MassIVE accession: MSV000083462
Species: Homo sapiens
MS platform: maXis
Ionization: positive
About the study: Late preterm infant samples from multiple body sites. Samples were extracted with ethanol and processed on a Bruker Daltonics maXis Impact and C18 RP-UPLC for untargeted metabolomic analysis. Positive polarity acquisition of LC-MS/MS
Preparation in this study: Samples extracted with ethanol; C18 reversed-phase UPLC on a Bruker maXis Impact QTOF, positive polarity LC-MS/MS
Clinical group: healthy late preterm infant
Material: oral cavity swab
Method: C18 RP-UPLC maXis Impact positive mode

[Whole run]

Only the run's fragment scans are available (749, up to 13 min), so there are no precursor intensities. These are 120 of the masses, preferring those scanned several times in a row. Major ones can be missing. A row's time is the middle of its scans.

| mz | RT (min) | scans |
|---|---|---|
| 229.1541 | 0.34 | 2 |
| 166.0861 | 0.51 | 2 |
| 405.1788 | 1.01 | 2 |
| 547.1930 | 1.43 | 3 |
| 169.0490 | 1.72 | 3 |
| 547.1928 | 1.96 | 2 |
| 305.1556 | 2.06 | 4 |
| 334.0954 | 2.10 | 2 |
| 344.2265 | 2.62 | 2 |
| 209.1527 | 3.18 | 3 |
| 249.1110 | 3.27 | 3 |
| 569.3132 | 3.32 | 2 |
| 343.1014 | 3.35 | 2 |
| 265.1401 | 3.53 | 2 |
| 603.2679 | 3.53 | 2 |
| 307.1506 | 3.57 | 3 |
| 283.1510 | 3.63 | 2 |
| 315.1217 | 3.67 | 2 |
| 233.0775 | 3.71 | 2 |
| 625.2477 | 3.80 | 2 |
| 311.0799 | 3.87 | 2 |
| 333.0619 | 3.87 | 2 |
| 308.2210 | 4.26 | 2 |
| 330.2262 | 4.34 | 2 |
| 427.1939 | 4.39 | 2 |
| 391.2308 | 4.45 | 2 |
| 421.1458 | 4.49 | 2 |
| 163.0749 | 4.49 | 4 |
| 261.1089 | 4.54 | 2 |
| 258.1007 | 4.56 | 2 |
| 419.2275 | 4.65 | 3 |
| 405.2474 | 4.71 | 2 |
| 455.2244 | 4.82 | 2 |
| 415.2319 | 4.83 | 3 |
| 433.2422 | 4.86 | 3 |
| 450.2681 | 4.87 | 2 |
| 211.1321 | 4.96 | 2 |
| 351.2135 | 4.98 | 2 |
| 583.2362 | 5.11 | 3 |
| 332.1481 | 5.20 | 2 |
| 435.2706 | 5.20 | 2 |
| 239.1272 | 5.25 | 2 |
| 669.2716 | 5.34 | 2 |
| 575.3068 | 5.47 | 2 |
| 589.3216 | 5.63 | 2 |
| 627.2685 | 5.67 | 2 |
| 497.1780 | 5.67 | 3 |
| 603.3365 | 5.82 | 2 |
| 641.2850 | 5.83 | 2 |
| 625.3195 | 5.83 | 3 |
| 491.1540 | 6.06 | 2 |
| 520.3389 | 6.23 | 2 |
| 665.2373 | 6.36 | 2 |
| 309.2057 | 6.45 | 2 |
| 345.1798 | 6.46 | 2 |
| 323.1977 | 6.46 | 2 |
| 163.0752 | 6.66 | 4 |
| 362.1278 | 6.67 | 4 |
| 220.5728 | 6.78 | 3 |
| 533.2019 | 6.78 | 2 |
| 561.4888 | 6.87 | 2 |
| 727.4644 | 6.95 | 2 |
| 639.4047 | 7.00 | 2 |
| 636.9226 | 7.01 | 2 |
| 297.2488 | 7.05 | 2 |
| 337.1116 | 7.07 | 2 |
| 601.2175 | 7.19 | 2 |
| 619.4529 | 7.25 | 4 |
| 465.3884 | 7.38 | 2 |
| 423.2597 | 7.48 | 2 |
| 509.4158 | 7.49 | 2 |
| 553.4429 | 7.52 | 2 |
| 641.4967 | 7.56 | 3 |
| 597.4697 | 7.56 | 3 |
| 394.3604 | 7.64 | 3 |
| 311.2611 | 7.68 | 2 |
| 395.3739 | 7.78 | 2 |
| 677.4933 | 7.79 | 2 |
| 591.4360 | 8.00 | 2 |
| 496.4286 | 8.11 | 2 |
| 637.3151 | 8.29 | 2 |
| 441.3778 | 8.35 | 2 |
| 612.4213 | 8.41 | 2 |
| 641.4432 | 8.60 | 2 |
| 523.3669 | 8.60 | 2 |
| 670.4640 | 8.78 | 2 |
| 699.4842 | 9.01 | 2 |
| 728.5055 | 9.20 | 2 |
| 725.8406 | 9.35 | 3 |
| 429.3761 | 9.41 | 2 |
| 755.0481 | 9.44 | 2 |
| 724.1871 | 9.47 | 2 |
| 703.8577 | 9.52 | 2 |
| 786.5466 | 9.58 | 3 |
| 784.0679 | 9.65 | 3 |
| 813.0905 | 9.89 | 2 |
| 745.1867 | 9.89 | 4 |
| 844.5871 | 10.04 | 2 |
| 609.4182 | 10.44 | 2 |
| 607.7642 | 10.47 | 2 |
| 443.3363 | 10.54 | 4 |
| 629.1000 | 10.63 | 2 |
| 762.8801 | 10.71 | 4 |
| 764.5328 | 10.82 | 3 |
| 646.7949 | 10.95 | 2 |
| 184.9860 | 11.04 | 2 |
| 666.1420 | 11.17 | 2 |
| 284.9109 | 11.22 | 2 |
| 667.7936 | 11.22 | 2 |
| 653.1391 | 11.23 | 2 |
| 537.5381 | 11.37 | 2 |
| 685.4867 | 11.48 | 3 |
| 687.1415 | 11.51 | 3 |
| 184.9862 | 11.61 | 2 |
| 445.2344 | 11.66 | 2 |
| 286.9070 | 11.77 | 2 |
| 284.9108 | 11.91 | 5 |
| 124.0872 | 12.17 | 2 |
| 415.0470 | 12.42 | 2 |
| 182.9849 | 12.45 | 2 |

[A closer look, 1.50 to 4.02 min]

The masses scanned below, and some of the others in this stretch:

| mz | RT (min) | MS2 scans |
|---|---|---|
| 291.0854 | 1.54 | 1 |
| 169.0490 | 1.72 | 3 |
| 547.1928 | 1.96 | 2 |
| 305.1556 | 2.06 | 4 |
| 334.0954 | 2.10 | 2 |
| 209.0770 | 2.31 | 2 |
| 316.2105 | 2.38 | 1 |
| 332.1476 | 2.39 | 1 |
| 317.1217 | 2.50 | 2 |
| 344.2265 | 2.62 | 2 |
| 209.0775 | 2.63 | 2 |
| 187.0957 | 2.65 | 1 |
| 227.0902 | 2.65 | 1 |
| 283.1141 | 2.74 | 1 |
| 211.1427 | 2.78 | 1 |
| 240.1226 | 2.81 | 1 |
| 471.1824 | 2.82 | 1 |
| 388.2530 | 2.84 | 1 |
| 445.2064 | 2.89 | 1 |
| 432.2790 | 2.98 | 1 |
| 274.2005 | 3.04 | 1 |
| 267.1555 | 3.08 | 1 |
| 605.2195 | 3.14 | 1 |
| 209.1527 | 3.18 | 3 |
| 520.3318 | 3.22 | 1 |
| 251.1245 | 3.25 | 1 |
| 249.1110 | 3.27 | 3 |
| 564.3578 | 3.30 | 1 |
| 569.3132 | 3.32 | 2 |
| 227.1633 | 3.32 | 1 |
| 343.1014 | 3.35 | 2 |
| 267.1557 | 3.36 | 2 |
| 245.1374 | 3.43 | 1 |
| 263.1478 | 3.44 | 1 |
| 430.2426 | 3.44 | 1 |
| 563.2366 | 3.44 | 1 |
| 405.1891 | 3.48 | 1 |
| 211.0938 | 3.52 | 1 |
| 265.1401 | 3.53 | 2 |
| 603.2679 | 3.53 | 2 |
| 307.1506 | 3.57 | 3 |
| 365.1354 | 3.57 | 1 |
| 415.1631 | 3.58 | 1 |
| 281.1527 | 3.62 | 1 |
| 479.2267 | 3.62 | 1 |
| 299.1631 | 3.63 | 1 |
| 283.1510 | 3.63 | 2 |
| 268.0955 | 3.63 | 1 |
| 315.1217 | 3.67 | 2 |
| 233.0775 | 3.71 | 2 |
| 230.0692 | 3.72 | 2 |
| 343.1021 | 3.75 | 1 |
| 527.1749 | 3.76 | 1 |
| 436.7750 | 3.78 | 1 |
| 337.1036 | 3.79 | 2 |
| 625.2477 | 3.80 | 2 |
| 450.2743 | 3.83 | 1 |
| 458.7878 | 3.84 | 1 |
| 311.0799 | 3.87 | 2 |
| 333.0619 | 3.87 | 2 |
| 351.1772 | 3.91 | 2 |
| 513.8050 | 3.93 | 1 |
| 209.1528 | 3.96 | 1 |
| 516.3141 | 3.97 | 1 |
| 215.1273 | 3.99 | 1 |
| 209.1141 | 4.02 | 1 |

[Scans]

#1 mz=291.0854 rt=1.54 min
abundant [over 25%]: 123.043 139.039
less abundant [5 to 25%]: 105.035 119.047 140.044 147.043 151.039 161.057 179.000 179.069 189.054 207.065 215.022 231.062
epicatechin, C15H14O6, [M+H]+, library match (level 2). SMILES Oc1cc(O)c2c(c1)OC(c1ccc(O)c(O)c1)C(O)C2 Ambiguous: 3`,4,4`,5,7-Pentahydroxyflavan (Oc1cc(O)c2c(c1)OC(c1ccc(O)c(O)c1)CC2O) fits too. (Phenylpropanoids and polyketides / Flavonoids).
Annotated peaks: 119.047 C8H7O+; 123.043 C7H7O2+; 139.039 C7H7O3+; 147.043 C9H7O2+; 151.039 C8H7O3+; 179.069 C10H11O3+; 189.054 C11H9O3+; 207.065 C11H11O4+

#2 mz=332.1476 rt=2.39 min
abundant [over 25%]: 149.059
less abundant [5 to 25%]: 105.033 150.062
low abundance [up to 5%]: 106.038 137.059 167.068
Best structure, with high confidence: Diethylene glycol dibenzoate, O=C(OCCOCCOC(=O)c1ccccc1)c1ccccc1 (C18H18O5, [M+NH4]+). Likely class: Benzene and substituted derivatives.
Chance of each structure for C18H18O5 [M+NH4]+: Diethylene glycol dibenzoate, O=C(OCCOCCOC(=O)c1ccccc1)c1ccccc1: 0.97; other: 0.03
Annotated peaks: 105.033 C7H5O+ benzoyl; 149.059 C9H9O2+ (*CCOC(=O)c1ccccc1)

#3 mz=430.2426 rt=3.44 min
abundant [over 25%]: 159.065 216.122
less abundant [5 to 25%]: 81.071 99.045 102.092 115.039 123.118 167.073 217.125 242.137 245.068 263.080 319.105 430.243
Likely COC(=O)CCC(=O)OCCN1C(C)(C)CC(OC(=O)CCC(=O)OC)CC1(C)C (C21H35NO8, [M+H]+).
Chance of each structure for C21H35NO8 [M+H]+: COC(=O)CCC(=O)OCCN1C(C)(C)CC(OC(=O)CCC(=O)OC)CC1(C)C: 0.76; other: 0.24
Annotated peaks: 81.071 C6H9+; 99.045 C5H7O2+; 102.092 C5H12NO+; 115.039 C5H7O3+ (*C(=O)CCC(=O)OC); 123.118 C9H15+; 159.065 C7H11O4+ (*CCOC(=O)CCC(=O)OC); 216.122 C10H18NO4+; 242.137 C12H20NO4+; 430.243 precursor

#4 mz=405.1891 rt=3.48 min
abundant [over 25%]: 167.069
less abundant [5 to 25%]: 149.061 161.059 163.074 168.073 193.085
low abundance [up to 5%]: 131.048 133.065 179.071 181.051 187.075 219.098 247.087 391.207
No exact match. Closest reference: Planaic acid, CCCCCc1cc(OC(=O)c2c(CCCCC)cc(OC)cc2OC)cc(OC)c1C(=O)O ([M+H]+ 473.2534), shifted by -68.0626 (-C5H8). Likely C22H28O7, observed as [M+H]+. The scaffold is a hypothesis.
Annotated peaks: 149.061 C9H9O2+; 163.074 C10H11O2+; 167.069 C9H11O3+; 179.071 C10H11O3+; 193.085 C11H13O3+

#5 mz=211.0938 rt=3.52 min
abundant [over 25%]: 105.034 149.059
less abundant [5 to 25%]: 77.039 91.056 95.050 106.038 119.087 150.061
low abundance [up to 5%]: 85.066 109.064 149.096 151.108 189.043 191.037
Tentatively Azelaic acid, O=C(O)CCCCCCCC(=O)O (C9H16O4, [M+Na]+). This ion alone may not settle the call.
Annotated peaks: 77.039 C6H5+; 91.056 C7H7+; 95.050 C6H7O+; 105.034 C7H5O+

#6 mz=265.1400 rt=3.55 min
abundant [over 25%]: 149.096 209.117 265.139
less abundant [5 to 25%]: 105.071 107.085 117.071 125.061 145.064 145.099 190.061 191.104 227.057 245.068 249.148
Ion C13H22NaO4+, likely [M+Na]+ of C13H22O4; structure open.
Annotated peaks: 105.071 C8H9+; 107.085 C8H11+; 117.071 C9H9+; 125.061 C7H9O2+; 145.064 C10H9O+; 149.096 C10H13O+; 191.104 C10H16NaO2+; 265.139 precursor

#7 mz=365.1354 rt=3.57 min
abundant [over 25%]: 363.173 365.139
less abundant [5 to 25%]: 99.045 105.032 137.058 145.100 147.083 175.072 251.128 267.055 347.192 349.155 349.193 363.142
Tentative composition C20H22NaO5+. A better scan would help confirm this.

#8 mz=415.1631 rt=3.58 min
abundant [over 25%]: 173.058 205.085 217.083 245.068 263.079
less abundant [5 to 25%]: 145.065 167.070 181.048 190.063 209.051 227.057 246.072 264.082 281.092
Likely metal adduct ion.

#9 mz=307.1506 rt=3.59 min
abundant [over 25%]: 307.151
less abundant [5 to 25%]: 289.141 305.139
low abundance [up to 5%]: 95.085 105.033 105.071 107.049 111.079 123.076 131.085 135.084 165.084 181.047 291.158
Ion C15H24NaO5+, likely [M+Na]+ of C15H24O5; structure open. A better scan would help confirm this.
Annotated peaks: 95.085 C7H11+; 105.033 C7H5O+; 105.071 C8H9+; 107.049 C7H7O+; 123.076 C6H12NaO+; 131.085 C10H11+; 181.047 C7H10NaO4+; 289.141 C15H22NaO4+; 307.151 precursor

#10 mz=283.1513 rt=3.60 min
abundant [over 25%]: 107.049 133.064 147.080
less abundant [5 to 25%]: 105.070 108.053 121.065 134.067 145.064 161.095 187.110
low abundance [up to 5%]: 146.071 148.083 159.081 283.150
Tentative composition C15H23O5+. A better scan would help confirm this.
Annotated peaks: 105.070 C8H9+; 107.049 C7H7O+; 121.065 C8H9O+; 133.064 C9H9O+; 145.064 C10H9O+; 147.080 C10H11O+; 161.095 C11H13O+; 187.110 C13H15O+

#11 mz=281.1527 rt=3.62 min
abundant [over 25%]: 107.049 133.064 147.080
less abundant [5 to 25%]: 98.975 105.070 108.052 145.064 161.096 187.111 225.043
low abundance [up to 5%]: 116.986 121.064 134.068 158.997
Ion formula C19H21O2+; adduct and structure open.
Annotated peaks: 105.070 C8H9+; 107.049 C7H7O+; 121.064 C8H9O+; 133.064 C9H9O+; 145.064 C10H9O+; 147.080 C10H11O+; 161.096 C11H13O+; 187.111 C13H15O+

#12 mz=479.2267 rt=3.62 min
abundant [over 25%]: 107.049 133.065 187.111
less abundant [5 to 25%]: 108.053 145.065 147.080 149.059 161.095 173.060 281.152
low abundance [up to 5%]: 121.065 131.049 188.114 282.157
Tentatively OCC1OC(OC(CCc2ccc(O)cc2)CC(O)CCc2ccc(O)cc2)C(O)C(O)C1O or a related isomer (C25H34O9, [M+H]+).
Annotated peaks: 107.049 C7H7O+; 133.065 C9H9O+; 145.065 C10H9O+; 147.080 C10H11O+; 149.059 C9H9O2+; 161.095 C11H13O+; 173.060 C11H9O2+; 187.111 C13H15O+; 281.152 C19H21O2+

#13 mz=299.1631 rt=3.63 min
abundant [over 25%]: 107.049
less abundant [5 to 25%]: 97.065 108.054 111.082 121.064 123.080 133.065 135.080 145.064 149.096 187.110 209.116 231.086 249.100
Ion formula C19H23O3+; adduct and structure open. A better scan would help confirm this.
Annotated peaks: 97.065 C6H9O+; 107.049 C7H7O+; 111.082 C7H11O+; 121.064 C8H9O+; 123.080 C8H11O+; 133.065 C9H9O+; 135.080 C9H11O+; 145.064 C10H9O+; 149.096 C10H13O+; 187.110 C13H15O+; 209.116 C12H17O3+

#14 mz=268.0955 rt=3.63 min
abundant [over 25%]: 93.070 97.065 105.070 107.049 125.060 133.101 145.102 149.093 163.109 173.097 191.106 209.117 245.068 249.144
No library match. Formula: undetermined. By mass alone: 93.070 C7H9+.

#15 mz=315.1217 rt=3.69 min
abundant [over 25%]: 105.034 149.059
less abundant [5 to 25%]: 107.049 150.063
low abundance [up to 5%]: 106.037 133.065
Likely Diethylene glycol dibenzoate, O=C(OCCOCCOC(=O)c1ccccc1)c1ccccc1 (C18H18O5, [M+H]+). A better scan would help confirm this.
Chance of each structure for C18H18O5 [M+H]+: Diethylene glycol dibenzoate, O=C(OCCOCCOC(=O)c1ccccc1)c1ccccc1: 0.79; other: 0.21
Annotated peaks: 105.034 C7H5O+ benzoyl; 107.049 C7H7O+ (*C(=O)c1ccccc1); 133.065 C9H9O+; 149.059 C9H9O2+ (*CCOC(=O)c1ccccc1)

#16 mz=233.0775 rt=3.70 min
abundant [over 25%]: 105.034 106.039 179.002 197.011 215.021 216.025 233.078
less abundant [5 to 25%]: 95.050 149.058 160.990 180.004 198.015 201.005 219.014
Ion formula C11H14NaO4+; adduct and structure open. This ion alone may not settle the call. Much of the strong signal is not assigned to this ion.

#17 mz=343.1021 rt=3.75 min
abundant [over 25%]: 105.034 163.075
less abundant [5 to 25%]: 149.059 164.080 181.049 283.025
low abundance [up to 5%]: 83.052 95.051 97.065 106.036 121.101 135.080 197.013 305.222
Tentatively COc1cc(C(=O)OCC2OC(O)C(O)C(O)C2O)cc(OC)c1O or a related isomer (C15H20O10, [M+H-H2O]+). A better scan would help confirm this.
Chance of each structure for C15H20O10 [M+H-H2O]+: COc1cc(C(=O)OCC2OC(O)C(O)C(O)C2O)cc(OC)c1O: 0.24; Benzoic acid + 1O, 2MeO, O-Hex, COc1cc(C(=O)OC2OC(CO)C(O)C(O)C2O)cc(OC)c1O: 0.07; COc1cc(C(=O)OC2C(O)OC(CO)C(O)C2O)cc(OC)c1O: 0.04; COc1cc(C(=O)OC2C(O)C(O)OC(CO)C2O)cc(OC)c1O (in silico): 0.03; other: 0.62
Annotated peaks: 105.034 C7H5O+; 149.059 C9H9O2+; 163.075 C10H11O2+; 181.049 C9H9O4+

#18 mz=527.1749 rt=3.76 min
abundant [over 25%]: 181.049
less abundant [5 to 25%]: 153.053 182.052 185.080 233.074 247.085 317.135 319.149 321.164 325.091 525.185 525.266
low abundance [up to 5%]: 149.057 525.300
Tentatively COc1cc(C(=O)OCC2OC(Oc3cc(OC)c(OC)c(OC)c3)C(O)C(O)C2O)cc(OC)c1O or a related isomer (C24H30O13, [M+H]+). Likely class: Tannins.
Chance of each structure for C24H30O13 [M+H]+: COc1cc(C(=O)OCC2OC(Oc3cc(OC)c(OC)c(OC)c3)C(O)C(O)C2O)cc(OC)c1O: 0.17; COc1cc(OC)c(OC2OC(COC(=O)c3cc(OC)c(O)c(OC)c3)C(O)C(O)C2O)c(OC)c1 (in silico): 0.03; COc1cc(C(=O)OCC2OC(Oc3c(OC)cc(CO)cc3OC)C(O)C(O)C2O)cc(OC)c1O (in silico): 0.03; other: 0.77
Annotated peaks: 153.053 C8H9O3+; 181.049 C9H9O4+; 185.080 C9H13O4+; 317.135 C18H21O5+; 325.091 C15H17O8+

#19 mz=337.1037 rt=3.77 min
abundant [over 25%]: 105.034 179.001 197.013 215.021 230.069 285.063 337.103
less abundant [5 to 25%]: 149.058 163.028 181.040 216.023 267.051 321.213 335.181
Tentative composition C18H18NaO5+. Possibly formed in the source.

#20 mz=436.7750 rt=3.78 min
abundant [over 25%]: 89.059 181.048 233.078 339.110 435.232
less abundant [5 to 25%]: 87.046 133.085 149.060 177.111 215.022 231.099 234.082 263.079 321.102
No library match. Formula: undetermined. By mass alone: 89.059 C4H9O2+, 87.046 C4H7O2+.

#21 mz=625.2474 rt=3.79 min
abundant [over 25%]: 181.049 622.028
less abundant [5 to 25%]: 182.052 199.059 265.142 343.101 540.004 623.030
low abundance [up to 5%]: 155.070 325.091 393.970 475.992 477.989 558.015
Tentative composition C30H41O14+. Much of the strong signal is not assigned to this ion.

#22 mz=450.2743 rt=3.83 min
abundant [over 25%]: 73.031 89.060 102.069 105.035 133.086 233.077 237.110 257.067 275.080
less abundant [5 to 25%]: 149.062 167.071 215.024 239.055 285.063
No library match. Formula: undetermined. By mass alone: 89.060 C4H9O2+.

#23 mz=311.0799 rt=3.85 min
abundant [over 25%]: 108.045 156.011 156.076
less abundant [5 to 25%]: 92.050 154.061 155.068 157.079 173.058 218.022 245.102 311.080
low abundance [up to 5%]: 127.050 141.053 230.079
Likely Sulfadimethoxine, COc1cc(NS(=O)(=O)c2ccc(N)cc2)nc(OC)n1 (C12H14N4O4S, [M+H]+). Likely class: Benzene and substituted derivatives.
Chance of each structure for C12H14N4O4S [M+H]+: Sulfadimethoxine, COc1cc(NS(=O)(=O)c2ccc(N)cc2)nc(OC)n1: 0.79; sulphamoprine, COc1cc(OC)nc(NS(=O)(=O)c2ccc(N)cc2)n1: 0.09; Sulfadoxine, COc1ncnc(NS(=O)(=O)c2ccc(N)cc2)c1OC: 0.05; other: 0.07
Annotated peaks: 92.050 C6H6N+ (*c1ccc(N)cc1); 108.045 C6H6NO+; 154.061 C6H8N3O2+ (*Nc1cc(OC)nc(OC)n1); 156.011 C6H6NO2S+ (*S(=O)(=O)c1ccc(N)cc1); 156.076 C6H10N3O2+ (*Nc1cc(OC)nc(OC)n1); 245.102 C12H13N4O2+; 311.080 precursor

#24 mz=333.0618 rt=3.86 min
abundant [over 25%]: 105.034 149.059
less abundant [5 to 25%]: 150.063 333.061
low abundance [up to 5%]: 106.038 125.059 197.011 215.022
Comes out with scan 23, and the two masses fit one molecule, C12H14N4O4S, as [M+H]+ there and [M+Na]+ here. Likely Sulfadimethoxine, COc1cc(NS(=O)(=O)c2ccc(N)cc2)nc(OC)n1 (C12H14N4O4S, [M+Na]+). Likely class: Benzene and substituted derivatives. This ion alone may not settle the call.
Annotated peaks: 105.034 C7H5O+; 149.059 C9H9O2+; 333.061 precursor

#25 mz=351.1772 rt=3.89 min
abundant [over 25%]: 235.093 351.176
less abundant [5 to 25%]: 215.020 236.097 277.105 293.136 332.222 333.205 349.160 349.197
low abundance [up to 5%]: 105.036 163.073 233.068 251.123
Tentative composition C17H28NaO6+.
Annotated peaks: 235.093 C11H16NaO4+; 251.123 C12H20NaO4+; 277.105 C13H18NaO5+; 351.176 precursor

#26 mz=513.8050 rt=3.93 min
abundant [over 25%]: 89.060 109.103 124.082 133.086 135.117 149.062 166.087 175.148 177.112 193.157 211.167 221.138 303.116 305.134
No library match. Formula: undetermined. By mass alone: 89.060 C4H9O2+.

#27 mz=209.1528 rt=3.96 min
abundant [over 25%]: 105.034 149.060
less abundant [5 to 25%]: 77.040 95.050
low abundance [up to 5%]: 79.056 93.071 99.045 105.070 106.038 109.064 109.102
Ion formula C13H21O2+; adduct and structure open.
Annotated peaks: 77.040 C6H5+; 95.050 C6H7O+; 105.034 C7H5O+

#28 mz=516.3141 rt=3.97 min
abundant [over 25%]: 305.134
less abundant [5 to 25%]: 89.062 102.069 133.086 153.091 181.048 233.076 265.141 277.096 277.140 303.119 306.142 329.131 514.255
Tentative composition C26H46NO9+. A better scan would help confirm this. Much of the strong signal is not assigned to this ion.

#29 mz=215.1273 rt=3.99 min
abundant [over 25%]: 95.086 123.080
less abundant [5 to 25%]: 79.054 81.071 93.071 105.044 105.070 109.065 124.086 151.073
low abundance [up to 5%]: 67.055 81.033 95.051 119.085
Ion C11H19O4+, likely [M+H]+ of C11H18O4; structure open.
Annotated peaks: 79.054 C6H7+; 81.033 C5H5O+; 81.071 C6H9+; 93.071 C7H9+; 95.086 C7H11+; 105.070 C8H9+; 109.065 C7H9O+; 119.085 C9H11+; 123.080 C8H11O+; 151.073 C9H11O2+

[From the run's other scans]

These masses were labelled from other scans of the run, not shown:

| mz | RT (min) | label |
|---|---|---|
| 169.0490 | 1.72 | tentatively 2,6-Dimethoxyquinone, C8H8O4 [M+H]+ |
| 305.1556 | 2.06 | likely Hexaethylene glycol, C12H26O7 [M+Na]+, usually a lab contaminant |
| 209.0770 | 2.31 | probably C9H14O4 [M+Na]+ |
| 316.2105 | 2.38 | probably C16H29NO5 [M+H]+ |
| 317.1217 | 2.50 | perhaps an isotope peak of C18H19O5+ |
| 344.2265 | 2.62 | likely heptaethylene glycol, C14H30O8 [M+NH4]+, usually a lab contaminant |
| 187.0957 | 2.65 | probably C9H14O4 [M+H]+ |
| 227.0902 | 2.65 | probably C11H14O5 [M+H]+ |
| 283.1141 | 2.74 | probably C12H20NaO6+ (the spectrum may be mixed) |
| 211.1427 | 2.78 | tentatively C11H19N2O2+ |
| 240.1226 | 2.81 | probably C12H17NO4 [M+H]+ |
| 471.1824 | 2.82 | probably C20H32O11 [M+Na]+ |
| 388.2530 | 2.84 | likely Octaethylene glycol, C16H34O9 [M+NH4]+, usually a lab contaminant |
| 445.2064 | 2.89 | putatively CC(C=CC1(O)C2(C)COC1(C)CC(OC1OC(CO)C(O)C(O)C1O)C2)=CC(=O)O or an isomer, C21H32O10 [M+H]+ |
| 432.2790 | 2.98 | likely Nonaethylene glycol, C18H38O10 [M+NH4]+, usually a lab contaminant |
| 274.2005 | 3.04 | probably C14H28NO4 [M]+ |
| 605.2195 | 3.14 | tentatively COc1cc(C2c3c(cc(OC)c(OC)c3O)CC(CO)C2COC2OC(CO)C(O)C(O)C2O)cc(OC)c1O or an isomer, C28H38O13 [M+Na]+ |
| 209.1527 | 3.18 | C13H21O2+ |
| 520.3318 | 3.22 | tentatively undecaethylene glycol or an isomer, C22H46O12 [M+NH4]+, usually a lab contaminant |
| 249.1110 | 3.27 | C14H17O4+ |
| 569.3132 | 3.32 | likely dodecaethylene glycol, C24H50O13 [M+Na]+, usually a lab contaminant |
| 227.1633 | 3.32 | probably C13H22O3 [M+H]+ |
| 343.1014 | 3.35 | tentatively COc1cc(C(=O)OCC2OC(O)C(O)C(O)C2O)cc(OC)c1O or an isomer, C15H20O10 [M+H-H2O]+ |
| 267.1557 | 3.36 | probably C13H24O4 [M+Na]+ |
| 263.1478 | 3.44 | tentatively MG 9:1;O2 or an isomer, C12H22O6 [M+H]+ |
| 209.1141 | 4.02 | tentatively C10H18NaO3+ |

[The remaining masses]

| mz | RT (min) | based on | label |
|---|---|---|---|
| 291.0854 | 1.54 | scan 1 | putatively epicatechin or an isomer, C15H14O6 [M+H]+ |
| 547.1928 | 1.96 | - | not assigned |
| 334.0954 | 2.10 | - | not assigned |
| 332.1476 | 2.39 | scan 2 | Diethylene glycol dibenzoate, C18H18O5 [M+NH4]+, usually a lab contaminant |
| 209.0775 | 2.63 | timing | probably [M+Na]+ of the molecule that gives 187.0957 (C9H14O4) |
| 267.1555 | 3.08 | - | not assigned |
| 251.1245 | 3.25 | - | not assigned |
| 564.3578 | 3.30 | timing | probably [M+NH4]+ of the molecule that gives 569.3132 (likely dodecaethylene glycol), usually a lab contaminant |
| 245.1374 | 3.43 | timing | probably [M+H-H2O]+ of the molecule that gives 263.1478 (tentatively MG 9:1;O2 or an isomer) |
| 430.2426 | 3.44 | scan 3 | likely COC(=O)CCC(=O)OCCN1C(C)(C)CC(OC(=O)CCC(=O)OC)CC1(C)C, C21H35NO8 [M+H]+, usually a lab contaminant |
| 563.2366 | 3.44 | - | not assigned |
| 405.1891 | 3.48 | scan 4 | probably C22H28O7 [M+H]+ |
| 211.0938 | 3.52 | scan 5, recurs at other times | tentatively Azelaic acid, C9H16O4 [M+Na]+ (perhaps background, or a peak's tail) |
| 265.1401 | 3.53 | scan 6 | probably C13H22O4 [M+Na]+ |
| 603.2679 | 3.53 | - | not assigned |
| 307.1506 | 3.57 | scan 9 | probably C15H24O5 [M+Na]+ |
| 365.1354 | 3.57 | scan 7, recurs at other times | tentatively C20H22NaO5+ (perhaps background, or a peak's tail) |
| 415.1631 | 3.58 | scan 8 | probably a metal adduct ion |
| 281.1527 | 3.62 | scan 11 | C19H21O2+ |
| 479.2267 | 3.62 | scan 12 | tentatively OCC1OC(OC(CCc2ccc(O)cc2)CC(O)CCc2ccc(O)cc2)C(O)C(O)C1O or an isomer, C25H34O9 [M+H]+ |
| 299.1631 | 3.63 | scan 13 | probably C19H23O3+ |
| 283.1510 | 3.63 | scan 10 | tentatively C15H23O5+ |
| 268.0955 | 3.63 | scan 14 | not assigned |
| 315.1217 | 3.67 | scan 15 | likely Diethylene glycol dibenzoate, C18H18O5 [M+H]+, usually a lab contaminant |
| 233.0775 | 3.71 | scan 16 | probably C11H14NaO4+ (the spectrum may be mixed) |
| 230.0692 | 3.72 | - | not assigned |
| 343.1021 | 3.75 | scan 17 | tentatively COc1cc(C(=O)OCC2OC(O)C(O)C(O)C2O)cc(OC)c1O or an isomer, C15H20O10 [M+H-H2O]+ |
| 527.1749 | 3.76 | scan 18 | tentatively COc1cc(C(=O)OCC2OC(Oc3cc(OC)c(OC)c(OC)c3)C(O)C(O)C2O)cc(OC)c1O or an isomer, C24H30O13 [M+H]+ |
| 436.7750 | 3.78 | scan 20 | not assigned |
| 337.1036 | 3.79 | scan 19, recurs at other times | tentatively C18H18NaO5+ (perhaps background, or a peak's tail) |
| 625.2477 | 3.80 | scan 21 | tentatively C30H41O14+ (the spectrum may be mixed) |
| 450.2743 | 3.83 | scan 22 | not assigned |
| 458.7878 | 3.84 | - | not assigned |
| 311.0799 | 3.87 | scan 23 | likely Sulfadimethoxine, C12H14N4O4S [M+H]+, often an added standard |
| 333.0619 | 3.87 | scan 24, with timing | probably [M+Na]+ of the molecule that gives 311.0799 (likely Sulfadimethoxine), often an added standard |
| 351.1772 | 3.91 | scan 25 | tentatively C17H28NaO6+ |
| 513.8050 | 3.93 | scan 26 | not assigned |
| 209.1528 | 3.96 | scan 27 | C13H21O2+ |
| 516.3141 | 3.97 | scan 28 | tentatively C26H46NO9+ (the spectrum may be mixed) |
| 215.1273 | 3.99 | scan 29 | probably C11H18O4 [M+H]+ |

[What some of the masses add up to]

- At 2.65 min, 2 masses probably come from one molecule, C9H14O4: 187.0957 [M+H]+ and 209.0775 [M+Na]+.
- At 3.32 min, 2 masses probably come from one molecule, likely dodecaethylene glycol (C24H50O13), usually a lab contaminant: 569.3132 [M+Na]+ and 564.3578 [M+NH4]+.
- At 3.44 min, 2 masses probably come from one molecule, tentatively MG 9:1;O2 or an isomer (C12H22O6): 263.1478 [M+H]+ and 245.1374 [M+H-H2O]+.
- At 3.87 min, 2 masses probably come from one molecule, likely Sulfadimethoxine (C12H14N4O4S), often an added standard: 311.0799 [M+H]+ and 333.0619 [M+Na]+.